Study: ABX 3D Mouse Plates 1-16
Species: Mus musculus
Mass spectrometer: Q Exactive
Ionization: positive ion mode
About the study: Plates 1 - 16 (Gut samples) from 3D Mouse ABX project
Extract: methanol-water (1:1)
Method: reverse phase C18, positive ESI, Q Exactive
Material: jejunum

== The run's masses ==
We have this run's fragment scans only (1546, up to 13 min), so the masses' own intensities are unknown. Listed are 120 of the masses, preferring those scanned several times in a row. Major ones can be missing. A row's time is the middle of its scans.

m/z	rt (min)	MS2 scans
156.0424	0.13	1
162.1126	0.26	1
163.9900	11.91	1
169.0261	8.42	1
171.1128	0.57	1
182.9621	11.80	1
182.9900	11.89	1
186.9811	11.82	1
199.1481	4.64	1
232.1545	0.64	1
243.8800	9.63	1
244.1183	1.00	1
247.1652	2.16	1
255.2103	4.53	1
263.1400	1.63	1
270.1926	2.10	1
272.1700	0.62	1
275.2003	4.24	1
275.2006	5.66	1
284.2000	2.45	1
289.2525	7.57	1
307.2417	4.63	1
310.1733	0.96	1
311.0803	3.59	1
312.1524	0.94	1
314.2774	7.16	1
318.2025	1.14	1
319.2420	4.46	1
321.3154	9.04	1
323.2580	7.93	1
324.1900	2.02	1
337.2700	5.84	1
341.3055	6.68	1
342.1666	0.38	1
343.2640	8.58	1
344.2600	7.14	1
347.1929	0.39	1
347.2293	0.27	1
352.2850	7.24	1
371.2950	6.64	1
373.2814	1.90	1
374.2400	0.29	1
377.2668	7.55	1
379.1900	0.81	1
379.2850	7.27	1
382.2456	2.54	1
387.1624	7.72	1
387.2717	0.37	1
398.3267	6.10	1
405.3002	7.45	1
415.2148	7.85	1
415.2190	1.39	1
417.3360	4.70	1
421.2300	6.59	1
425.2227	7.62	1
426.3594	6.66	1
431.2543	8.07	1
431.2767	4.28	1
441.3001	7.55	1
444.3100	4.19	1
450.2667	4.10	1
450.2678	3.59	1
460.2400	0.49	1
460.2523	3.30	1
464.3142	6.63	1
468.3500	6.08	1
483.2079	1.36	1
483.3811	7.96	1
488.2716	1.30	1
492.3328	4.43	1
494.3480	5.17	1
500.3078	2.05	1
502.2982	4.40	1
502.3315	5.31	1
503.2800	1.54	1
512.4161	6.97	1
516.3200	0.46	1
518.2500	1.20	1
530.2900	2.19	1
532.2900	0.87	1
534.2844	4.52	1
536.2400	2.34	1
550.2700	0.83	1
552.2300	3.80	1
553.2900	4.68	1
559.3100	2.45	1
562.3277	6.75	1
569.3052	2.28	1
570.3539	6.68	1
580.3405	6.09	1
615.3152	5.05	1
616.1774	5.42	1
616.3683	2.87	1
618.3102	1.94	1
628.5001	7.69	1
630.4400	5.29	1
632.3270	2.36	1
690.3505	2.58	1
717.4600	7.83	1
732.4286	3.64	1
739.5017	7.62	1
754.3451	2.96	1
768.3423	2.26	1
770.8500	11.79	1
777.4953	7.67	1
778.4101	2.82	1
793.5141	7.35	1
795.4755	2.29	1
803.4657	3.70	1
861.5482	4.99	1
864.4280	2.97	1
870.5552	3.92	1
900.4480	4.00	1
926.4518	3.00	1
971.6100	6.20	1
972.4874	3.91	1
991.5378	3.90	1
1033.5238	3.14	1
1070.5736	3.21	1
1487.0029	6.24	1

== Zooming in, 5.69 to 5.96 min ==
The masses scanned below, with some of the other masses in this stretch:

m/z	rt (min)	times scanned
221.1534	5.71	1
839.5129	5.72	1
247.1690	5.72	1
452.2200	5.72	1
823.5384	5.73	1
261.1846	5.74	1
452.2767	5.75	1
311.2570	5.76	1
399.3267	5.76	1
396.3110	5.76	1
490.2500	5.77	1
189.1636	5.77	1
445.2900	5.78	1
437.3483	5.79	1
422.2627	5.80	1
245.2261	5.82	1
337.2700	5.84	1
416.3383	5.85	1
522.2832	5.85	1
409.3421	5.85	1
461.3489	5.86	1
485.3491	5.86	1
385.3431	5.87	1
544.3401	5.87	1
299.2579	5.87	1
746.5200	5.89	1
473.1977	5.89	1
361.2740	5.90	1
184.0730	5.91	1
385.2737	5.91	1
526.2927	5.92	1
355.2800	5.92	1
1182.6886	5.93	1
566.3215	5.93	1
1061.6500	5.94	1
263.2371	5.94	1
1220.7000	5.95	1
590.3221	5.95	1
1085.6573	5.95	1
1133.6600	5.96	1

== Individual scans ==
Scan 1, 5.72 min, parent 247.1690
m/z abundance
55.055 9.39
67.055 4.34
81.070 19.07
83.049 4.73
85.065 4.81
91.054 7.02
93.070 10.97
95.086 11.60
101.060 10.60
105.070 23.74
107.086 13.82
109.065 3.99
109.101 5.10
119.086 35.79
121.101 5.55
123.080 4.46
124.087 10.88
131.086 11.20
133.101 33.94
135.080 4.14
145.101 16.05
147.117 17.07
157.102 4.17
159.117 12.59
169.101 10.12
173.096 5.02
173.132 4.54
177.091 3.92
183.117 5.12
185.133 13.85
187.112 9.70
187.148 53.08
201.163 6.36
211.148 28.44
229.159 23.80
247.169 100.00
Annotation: Ion formula C16H23O2+; adduct and structure open.
Annotated peaks: 247.169: C16H23O2+ precursor; 229.159: C16H21O+ loss of H2O; 211.148: C16H19+ loss of 2 H2O; 201.163: C15H21+ loss of CH2O2; 187.148: C14H19+ loss of C2H4O2; 187.112: C13H15O+ loss of C3H8O; 185.133: C14H17+ loss of C2H6O2; 183.117: C14H15+; 177.091: C11H13O2+ loss of C5H10; 173.132: C13H17+ loss of C3H6O2; 173.096: C12H13O+ loss of C4H10O; 169.101: C13H13+; 159.117: C12H15+ loss of C4H8O2; 157.102: C12H13+ loss of C4H10O2; 147.117: C11H15+; 145.101: C11H13+; 135.080: C9H11O+; 133.101: C10H13+; 131.086: C10H11+; 123.080: C8H11O+; 121.101: C9H13+; 119.086: C9H11+; 109.101: C8H13+; 109.065: C7H9O+; 107.086: C8H11+; 105.070: C8H9+; 101.060: C5H9O2+; 95.086: C7H11+; 93.070: C7H9+; 91.054: C7H7+; 85.065: C5H9O+; 83.049: C5H7O+; 81.070: C6H9+; 67.055: C5H7+; 55.055: C4H7+

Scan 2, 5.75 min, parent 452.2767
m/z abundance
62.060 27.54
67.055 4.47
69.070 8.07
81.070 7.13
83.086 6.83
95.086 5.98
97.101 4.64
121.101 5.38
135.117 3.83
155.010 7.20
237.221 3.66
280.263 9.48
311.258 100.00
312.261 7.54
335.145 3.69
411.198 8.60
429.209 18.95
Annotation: lysophosphatidylethanolamine; LPE 16:1; C21H42NO7P; [M+H]+.
Annotated peaks: 311.258: C19H35O3+; 280.263: C18H34NO+; 155.010: C3H8O5P+; 121.101: C9H13+; 97.101: C7H13+; 95.086: C7H11+; 83.086: C6H11+; 81.070: C6H9+; 69.070: C5H9+; 67.055: C5H7+; 62.060: C2H8NO+

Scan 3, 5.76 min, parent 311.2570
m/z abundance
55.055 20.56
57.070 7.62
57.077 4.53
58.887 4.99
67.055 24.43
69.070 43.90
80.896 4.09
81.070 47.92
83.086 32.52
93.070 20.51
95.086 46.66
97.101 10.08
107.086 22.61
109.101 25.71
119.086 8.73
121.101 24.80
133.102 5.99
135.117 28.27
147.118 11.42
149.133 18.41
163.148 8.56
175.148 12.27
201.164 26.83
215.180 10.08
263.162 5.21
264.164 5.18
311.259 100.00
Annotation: Ion formula C19H35O3+; adduct and structure open. Class: Glycerolipids. Possibly formed in the source.
Annotated peaks: 311.259: C19H35O3+ precursor; 215.180: C16H23+; 163.148: C12H19+; 149.133: C11H17+; 147.118: C11H15+; 135.117: C10H15+; 133.102: C10H13+; 121.101: C9H13+; 119.086: C9H11+; 109.101: C8H13+; 107.086: C8H11+; 97.101: C7H13+; 95.086: C7H11+; 93.070: C7H9+; 83.086: C6H11+; 81.070: C6H9+; 69.070: C5H9+; 67.055: C5H7+; 57.070: C4H9+; 55.055: C4H7+

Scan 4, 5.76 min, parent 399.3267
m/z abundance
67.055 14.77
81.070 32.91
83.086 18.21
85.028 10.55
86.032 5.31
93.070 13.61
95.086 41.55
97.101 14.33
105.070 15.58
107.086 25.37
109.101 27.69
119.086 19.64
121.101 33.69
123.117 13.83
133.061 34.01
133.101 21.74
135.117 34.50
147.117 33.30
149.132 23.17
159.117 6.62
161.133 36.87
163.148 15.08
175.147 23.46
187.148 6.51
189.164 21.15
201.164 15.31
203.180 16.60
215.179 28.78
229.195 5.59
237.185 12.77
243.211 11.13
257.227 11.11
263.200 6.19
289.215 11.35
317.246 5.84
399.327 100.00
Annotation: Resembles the [M+H-2H2O]+ spectrum of ChenoDeoxyCholic acid (CC(CCC(=O)O)C1CCC2C3C(O)CC4CC(O)CCC4(C)C3CCC12C, m/z 357.2788); the precursor differs by +C3H6. Ion formula C27H43O2+. The scaffold is a hypothesis.
Annotated peaks: 399.327: C27H43O2+ precursor; 263.200: C17H27O2+; 257.227: C19H29+; 243.211: C18H27+; 237.185: C15H25O2+; 229.195: C17H25+; 215.179: C16H23+; 203.180: C15H23+; 201.164: C15H21+; 189.164: C14H21+; 187.148: C14H19+; 175.147: C13H19+; 163.148: C12H19+; 161.133: C12H17+; 159.117: C12H15+; 149.132: C11H17+; 147.117: C11H15+; 135.117: C10H15+; 133.101: C10H13+; 123.117: C9H15+; 121.101: C9H13+; 119.086: C9H11+; 109.101: C8H13+; 107.086: C8H11+; 105.070: C8H9+; 97.101: C7H13+; 95.086: C7H11+; 93.070: C7H9+; 83.086: C6H11+; 81.070: C6H9+; 67.055: C5H7+

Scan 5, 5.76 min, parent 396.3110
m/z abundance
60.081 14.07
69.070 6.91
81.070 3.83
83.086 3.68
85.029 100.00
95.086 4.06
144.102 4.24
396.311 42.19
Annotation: Ion formula C23H42NO4+; adduct and structure open. Class: Fatty Acyls.
Annotated peaks: 396.311: C23H42NO4+ precursor; 144.102: C7H14NO2+; 95.086: C7H11+; 85.029: C4H5O2+; 69.070: C5H9+; 60.081: C3H10N+

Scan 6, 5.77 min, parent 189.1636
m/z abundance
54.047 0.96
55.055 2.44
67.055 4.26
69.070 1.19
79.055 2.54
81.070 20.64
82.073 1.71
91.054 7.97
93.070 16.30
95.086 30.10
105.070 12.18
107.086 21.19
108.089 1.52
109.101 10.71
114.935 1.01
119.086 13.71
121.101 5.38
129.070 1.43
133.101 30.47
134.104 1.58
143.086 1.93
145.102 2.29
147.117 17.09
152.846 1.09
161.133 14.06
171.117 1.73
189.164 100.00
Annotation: Ion formula C14H21+; adduct and structure open.
Annotated peaks: 189.164: C14H21+ precursor; 161.133: C12H17+ loss of C2H4; 147.117: C11H15+ loss of C3H6; 145.102: C11H13+ loss of C3H8; 133.101: C10H13+ loss of C4H8; 121.101: C9H13+ loss of C5H8; 119.086: C9H11+ loss of C5H10; 109.101: C8H13+ loss of C6H8; 107.086: C8H11+ loss of C6H10; 105.070: C8H9+ loss of C6H12; 95.086: C7H11+ loss of C7H10; 93.070: C7H9+ loss of C7H12; 91.054: C7H7+ loss of C7H14; 81.070: C6H9+; 79.055: C6H7+; 67.055: C5H7+; 55.055: C4H7+

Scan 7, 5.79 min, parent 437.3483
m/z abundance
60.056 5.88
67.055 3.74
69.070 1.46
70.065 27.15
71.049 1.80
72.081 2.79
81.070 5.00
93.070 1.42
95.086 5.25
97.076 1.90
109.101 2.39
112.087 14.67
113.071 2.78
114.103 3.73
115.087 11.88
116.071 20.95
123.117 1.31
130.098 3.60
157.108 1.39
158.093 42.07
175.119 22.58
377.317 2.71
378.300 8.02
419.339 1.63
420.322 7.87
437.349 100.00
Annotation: Likely formula C24H44N4O3 ([M+H]+, ion C24H45N4O3+).
Annotated peaks: 437.349: C24H45N4O3+ precursor; 420.322: C24H42N3O3+ loss of NH3; 378.300: C23H40NO3+ loss of CH5N3; 377.317: C23H41N2O2+ loss of CH4N2O; 175.119: C6H15N4O2+; 158.093: C6H12N3O2+; 130.098: C5H12N3O+; 116.071: C5H10NO2+; 115.087: C5H11N2O+; 114.103: C5H12N3+; 113.071: C5H9N2O+; 112.087: C5H10N3+; 109.101: C8H13+; 97.076: C5H9N2+; 95.086: C7H11+; 81.070: C6H9+; 72.081: C4H10N+; 71.049: C4H7O+; 70.065: C4H8N+; 67.055: C5H7+

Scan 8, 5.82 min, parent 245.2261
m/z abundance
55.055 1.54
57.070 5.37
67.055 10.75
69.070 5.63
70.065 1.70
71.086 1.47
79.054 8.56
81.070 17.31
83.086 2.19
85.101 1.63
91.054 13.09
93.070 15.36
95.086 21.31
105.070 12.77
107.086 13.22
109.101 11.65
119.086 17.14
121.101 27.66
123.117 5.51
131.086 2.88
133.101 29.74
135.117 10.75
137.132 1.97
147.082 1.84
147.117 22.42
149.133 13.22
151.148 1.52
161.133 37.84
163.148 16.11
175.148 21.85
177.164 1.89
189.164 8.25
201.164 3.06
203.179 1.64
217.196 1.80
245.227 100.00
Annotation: Ion formula C18H29+; adduct and structure open.
Annotated peaks: 245.227: C18H29+ precursor; 217.196: C16H25+ loss of C2H4; 203.179: C15H23+ loss of C3H6; 201.164: C15H21+ loss of C3H8; 189.164: C14H21+ loss of C4H8; 177.164: C13H21+ loss of C5H8; 175.148: C13H19+ loss of C5H10; 163.148: C12H19+ loss of C6H10; 161.133: C12H17+ loss of C6H12; 151.148: C11H19+ loss of C7H10; 149.133: C11H17+ loss of C7H12; 147.117: C11H15+ loss of C7H14; 137.132: C10H17+; 135.117: C10H15+; 133.101: C10H13+; 131.086: C10H11+; 123.117: C9H15+; 121.101: C9H13+; 119.086: C9H11+; 109.101: C8H13+; 107.086: C8H11+; 105.070: C8H9+; 95.086: C7H11+; 93.070: C7H9+; 91.054: C7H7+; 85.101: C6H13+; 83.086: C6H11+; 81.070: C6H9+; 79.054: C6H7+; 69.070: C5H9+; 67.055: C5H7+; 57.070: C4H9+; 55.055: C4H7+

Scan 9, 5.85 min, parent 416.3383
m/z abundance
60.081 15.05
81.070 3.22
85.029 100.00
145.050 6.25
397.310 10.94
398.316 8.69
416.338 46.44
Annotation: acylcarnitine; CAR 16:0;O; C23H45NO5; [M+H]+. Only the carbons, unsaturation and extra oxygens of the chain are known.
Annotated peaks: 416.338: C23H46NO5+ precursor; 145.050: C6H9O4+; 85.029: C4H5O2+; 60.081: C3H10N+

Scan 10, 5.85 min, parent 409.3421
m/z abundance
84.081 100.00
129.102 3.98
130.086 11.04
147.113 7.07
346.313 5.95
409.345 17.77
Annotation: Likely formula C24H44N2O3 ([M+H]+, ion C24H45N2O3+). Class: Carboxylic acids and derivatives.
Annotated peaks: 409.345: C24H45N2O3+ precursor; 147.113: C6H15N2O2+; 130.086: C6H12NO2+; 84.081: C5H10N+

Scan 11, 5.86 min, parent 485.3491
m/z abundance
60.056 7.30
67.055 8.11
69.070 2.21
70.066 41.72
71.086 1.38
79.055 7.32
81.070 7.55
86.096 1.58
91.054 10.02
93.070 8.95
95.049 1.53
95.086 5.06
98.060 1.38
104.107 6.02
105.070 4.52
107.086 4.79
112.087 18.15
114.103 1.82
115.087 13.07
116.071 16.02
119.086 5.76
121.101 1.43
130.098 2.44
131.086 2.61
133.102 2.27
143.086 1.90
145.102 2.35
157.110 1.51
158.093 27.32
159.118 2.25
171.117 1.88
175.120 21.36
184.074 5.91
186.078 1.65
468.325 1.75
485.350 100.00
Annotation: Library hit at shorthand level: FA 22:6 amide of arginine | C28H44N4O3 | [M+H]+. The chain is known only by its carbons and double bonds. (N-acyl amide).
Annotated peaks: 485.350: C28H45N4O3+ precursor; 175.120: C6H15N4O2+; 171.117: C13H15+; 159.118: C12H15+; 158.093: C6H12N3O2+; 145.102: C11H13+; 143.086: C11H11+; 133.102: C10H13+; 131.086: C10H11+; 130.098: C5H12N3O+; 121.101: C9H13+; 119.086: C9H11+; 116.071: C5H10NO2+; 115.087: C5H11N2O+; 114.103: C5H12N3+; 112.087: C5H10N3+; 107.086: C8H11+; 105.070: C8H9+; 98.060: C5H8NO+; 95.086: C7H11+; 95.049: C6H7O+; 93.070: C7H9+; 91.054: C7H7+; 81.070: C6H9+; 79.055: C6H7+; 70.066: C4H8N+; 69.070: C5H9+; 67.055: C5H7+

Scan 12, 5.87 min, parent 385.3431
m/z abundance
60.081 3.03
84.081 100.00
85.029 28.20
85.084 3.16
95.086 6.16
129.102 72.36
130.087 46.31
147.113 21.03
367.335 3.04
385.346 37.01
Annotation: Putatively Lys-C16:0 (C22H44N2O3, [M+H]+): CCCCCCCCCCCCCCCC(=O)NC(CCCCN)C(=O)O Ambiguous: CCCCCCCCCCCCCCCC(=O)NCCCCC(N)C(=O)O fits too.
Annotated peaks: 385.346: C22H45N2O3+ precursor; 147.113: C6H15N2O2+; 130.087: C6H12NO2+; 95.086: C7H11+; 84.081: C5H10N+

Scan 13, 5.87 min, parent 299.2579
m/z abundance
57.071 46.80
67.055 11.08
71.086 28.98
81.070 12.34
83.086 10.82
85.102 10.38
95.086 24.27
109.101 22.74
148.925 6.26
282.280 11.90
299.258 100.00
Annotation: Ion formula C18H35O3+; adduct and structure open. Class: Glycerolipids.
Annotated peaks: 299.258: C18H35O3+ precursor; 109.101: C8H13+; 95.086: C7H11+; 85.102: C6H13+; 83.086: C6H11+; 81.070: C6H9+; 71.086: C5H11+; 67.055: C5H7+; 57.071: C4H9+

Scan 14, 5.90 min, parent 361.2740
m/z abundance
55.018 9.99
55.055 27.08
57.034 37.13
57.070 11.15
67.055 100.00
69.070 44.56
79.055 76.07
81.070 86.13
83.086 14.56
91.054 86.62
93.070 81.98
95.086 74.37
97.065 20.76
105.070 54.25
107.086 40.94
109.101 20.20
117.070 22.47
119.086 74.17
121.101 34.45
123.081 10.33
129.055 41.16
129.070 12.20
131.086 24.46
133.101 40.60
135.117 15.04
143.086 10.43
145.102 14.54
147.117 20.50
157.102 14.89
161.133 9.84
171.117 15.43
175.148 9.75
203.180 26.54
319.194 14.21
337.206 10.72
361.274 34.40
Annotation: Ion formula C23H37O3+; adduct and structure open.
Annotated peaks: 361.274: C23H37O3+ precursor; 203.180: C15H23+; 175.148: C13H19+; 171.117: C13H15+; 161.133: C12H17+; 157.102: C12H13+; 147.117: C11H15+; 145.102: C11H13+; 143.086: C11H11+; 135.117: C10H15+; 133.101: C10H13+; 131.086: C10H11+; 129.070: C10H9+; 129.055: C6H9O3+; 123.081: C8H11O+; 121.101: C9H13+; 119.086: C9H11+; 117.070: C9H9+; 109.101: C8H13+; 107.086: C8H11+; 105.070: C8H9+; 97.065: C6H9O+; 95.086: C7H11+; 93.070: C7H9+; 91.054: C7H7+; 83.086: C6H11+; 81.070: C6H9+; 79.055: C6H7+; 69.070: C5H9+; 67.055: C5H7+; 57.070: C4H9+; 57.034: C3H5O+; 55.055: C4H7+; 55.018: C3H3O+

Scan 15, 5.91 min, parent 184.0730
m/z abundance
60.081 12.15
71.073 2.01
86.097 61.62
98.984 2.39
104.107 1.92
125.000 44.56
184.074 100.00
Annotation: Ion formula C5H15NO4P+; adduct and structure open.
Annotated peaks: 184.074: C5H15NO4P+ precursor; 125.000: C2H6O4P+ loss of C3H9N; 86.097: C5H12N+ loss of H3PO4; 60.081: C3H10N+

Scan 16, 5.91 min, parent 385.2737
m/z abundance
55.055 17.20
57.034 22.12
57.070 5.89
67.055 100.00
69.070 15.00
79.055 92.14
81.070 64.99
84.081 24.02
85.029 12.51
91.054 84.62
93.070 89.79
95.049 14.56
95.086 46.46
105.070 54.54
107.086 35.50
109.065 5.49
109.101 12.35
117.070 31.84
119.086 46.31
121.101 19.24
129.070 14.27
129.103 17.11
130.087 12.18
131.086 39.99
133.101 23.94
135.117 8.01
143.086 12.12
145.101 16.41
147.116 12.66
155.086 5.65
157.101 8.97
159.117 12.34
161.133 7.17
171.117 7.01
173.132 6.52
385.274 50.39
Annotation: Precursor ion composition C25H37O3+; no structure assigned.
Annotated peaks: 385.274: C25H37O3+ precursor; 173.132: C13H17+; 171.117: C13H15+; 161.133: C12H17+; 159.117: C12H15+; 157.101: C12H13+; 155.086: C12H11+; 147.116: C11H15+; 145.101: C11H13+; 143.086: C11H11+; 135.117: C10H15+; 133.101: C10H13+; 131.086: C10H11+; 129.070: C10H9+; 121.101: C9H13+; 119.086: C9H11+; 117.070: C9H9+; 109.101: C8H13+; 109.065: C7H9O+; 107.086: C8H11+; 105.070: C8H9+; 95.086: C7H11+; 95.049: C6H7O+; 93.070: C7H9+; 91.054: C7H7+; 85.029: C4H5O2+; 81.070: C6H9+; 79.055: C6H7+; 69.070: C5H9+; 67.055: C5H7+; 57.070: C4H9+; 57.034: C3H5O+; 55.055: C4H7+

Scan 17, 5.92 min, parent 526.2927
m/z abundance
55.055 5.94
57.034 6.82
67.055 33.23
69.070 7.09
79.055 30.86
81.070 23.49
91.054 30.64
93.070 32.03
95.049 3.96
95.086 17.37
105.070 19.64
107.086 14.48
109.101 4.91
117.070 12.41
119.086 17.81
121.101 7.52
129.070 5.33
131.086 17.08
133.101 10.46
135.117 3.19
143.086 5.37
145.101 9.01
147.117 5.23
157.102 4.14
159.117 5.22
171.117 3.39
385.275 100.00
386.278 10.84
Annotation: LPE 22:6, C27H44NO7P, [M+H]+; lysophosphatidylethanolamine by its class-specific fragments. Double-bond position and branching are not determined.
Annotated peaks: 385.275: C25H37O3+; 159.117: C12H15+; 157.102: C12H13+; 147.117: C11H15+; 145.101: C11H13+; 143.086: C11H11+; 133.101: C10H13+; 131.086: C10H11+; 129.070: C10H9+; 121.101: C9H13+; 119.086: C9H11+; 117.070: C9H9+; 109.101: C8H13+; 107.086: C8H11+; 105.070: C8H9+; 95.086: C7H11+; 93.070: C7H9+; 91.054: C7H7+; 81.070: C6H9+; 79.055: C6H7+; 69.070: C5H9+; 67.055: C5H7+; 57.034: C3H5O+; 55.055: C4H7+

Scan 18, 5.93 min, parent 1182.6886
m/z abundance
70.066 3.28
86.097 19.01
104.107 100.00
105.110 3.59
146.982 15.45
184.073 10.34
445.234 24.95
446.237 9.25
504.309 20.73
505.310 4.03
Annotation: By mass alone: 104.107 C5H14NO+, 86.097 C5H12N+. No formula scored well. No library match.

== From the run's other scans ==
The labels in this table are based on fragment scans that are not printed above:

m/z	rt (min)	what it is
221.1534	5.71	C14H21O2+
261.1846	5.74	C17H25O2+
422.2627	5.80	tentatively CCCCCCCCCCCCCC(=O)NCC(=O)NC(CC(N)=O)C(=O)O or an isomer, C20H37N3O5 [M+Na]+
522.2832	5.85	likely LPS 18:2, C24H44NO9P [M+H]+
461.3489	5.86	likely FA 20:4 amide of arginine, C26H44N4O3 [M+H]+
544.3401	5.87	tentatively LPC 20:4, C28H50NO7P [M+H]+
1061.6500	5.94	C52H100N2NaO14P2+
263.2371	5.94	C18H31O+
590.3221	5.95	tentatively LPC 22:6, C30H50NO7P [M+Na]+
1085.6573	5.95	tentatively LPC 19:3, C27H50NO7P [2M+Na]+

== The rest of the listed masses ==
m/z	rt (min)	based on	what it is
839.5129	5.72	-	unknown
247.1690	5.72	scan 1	C16H23O2+
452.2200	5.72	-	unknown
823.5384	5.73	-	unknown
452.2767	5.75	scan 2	LPE 16:1, C21H42NO7P [M+H]+
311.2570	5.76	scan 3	C19H35O3+
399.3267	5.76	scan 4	C27H43O2+
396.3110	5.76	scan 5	C23H42NO4+
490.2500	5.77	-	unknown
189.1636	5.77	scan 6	C14H21+
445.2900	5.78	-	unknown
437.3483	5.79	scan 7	probably C24H44N4O3 [M+H]+
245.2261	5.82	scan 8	C18H29+
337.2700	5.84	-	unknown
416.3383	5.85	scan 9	CAR 16:0;O, C23H45NO5 [M+H]+
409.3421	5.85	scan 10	probably C24H44N2O3 [M+H]+
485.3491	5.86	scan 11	putatively FA 22:6 amide of arginine, C28H44N4O3 [M+H]+
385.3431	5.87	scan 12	putatively Lys-C16:0 or an isomer, C22H44N2O3 [M+H]+
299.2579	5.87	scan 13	C18H35O3+
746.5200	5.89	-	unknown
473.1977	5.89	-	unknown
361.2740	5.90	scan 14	C23H37O3+
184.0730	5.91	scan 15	C5H15NO4P+
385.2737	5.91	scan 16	C25H37O3+
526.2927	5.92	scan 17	LPE 22:6, C27H44NO7P [M+H]+
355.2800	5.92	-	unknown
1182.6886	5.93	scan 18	unknown
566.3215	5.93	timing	probably [M+Na]+ of the molecule that gives 544.3401 (tentatively LPC 20:4)
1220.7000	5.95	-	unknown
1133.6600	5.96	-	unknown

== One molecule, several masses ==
- At 5.87 min, 2 masses probably come from one molecule, tentatively LPC 20:4 (C28H50NO7P): 544.3401 [M+H]+ and 566.3215 [M+Na]+.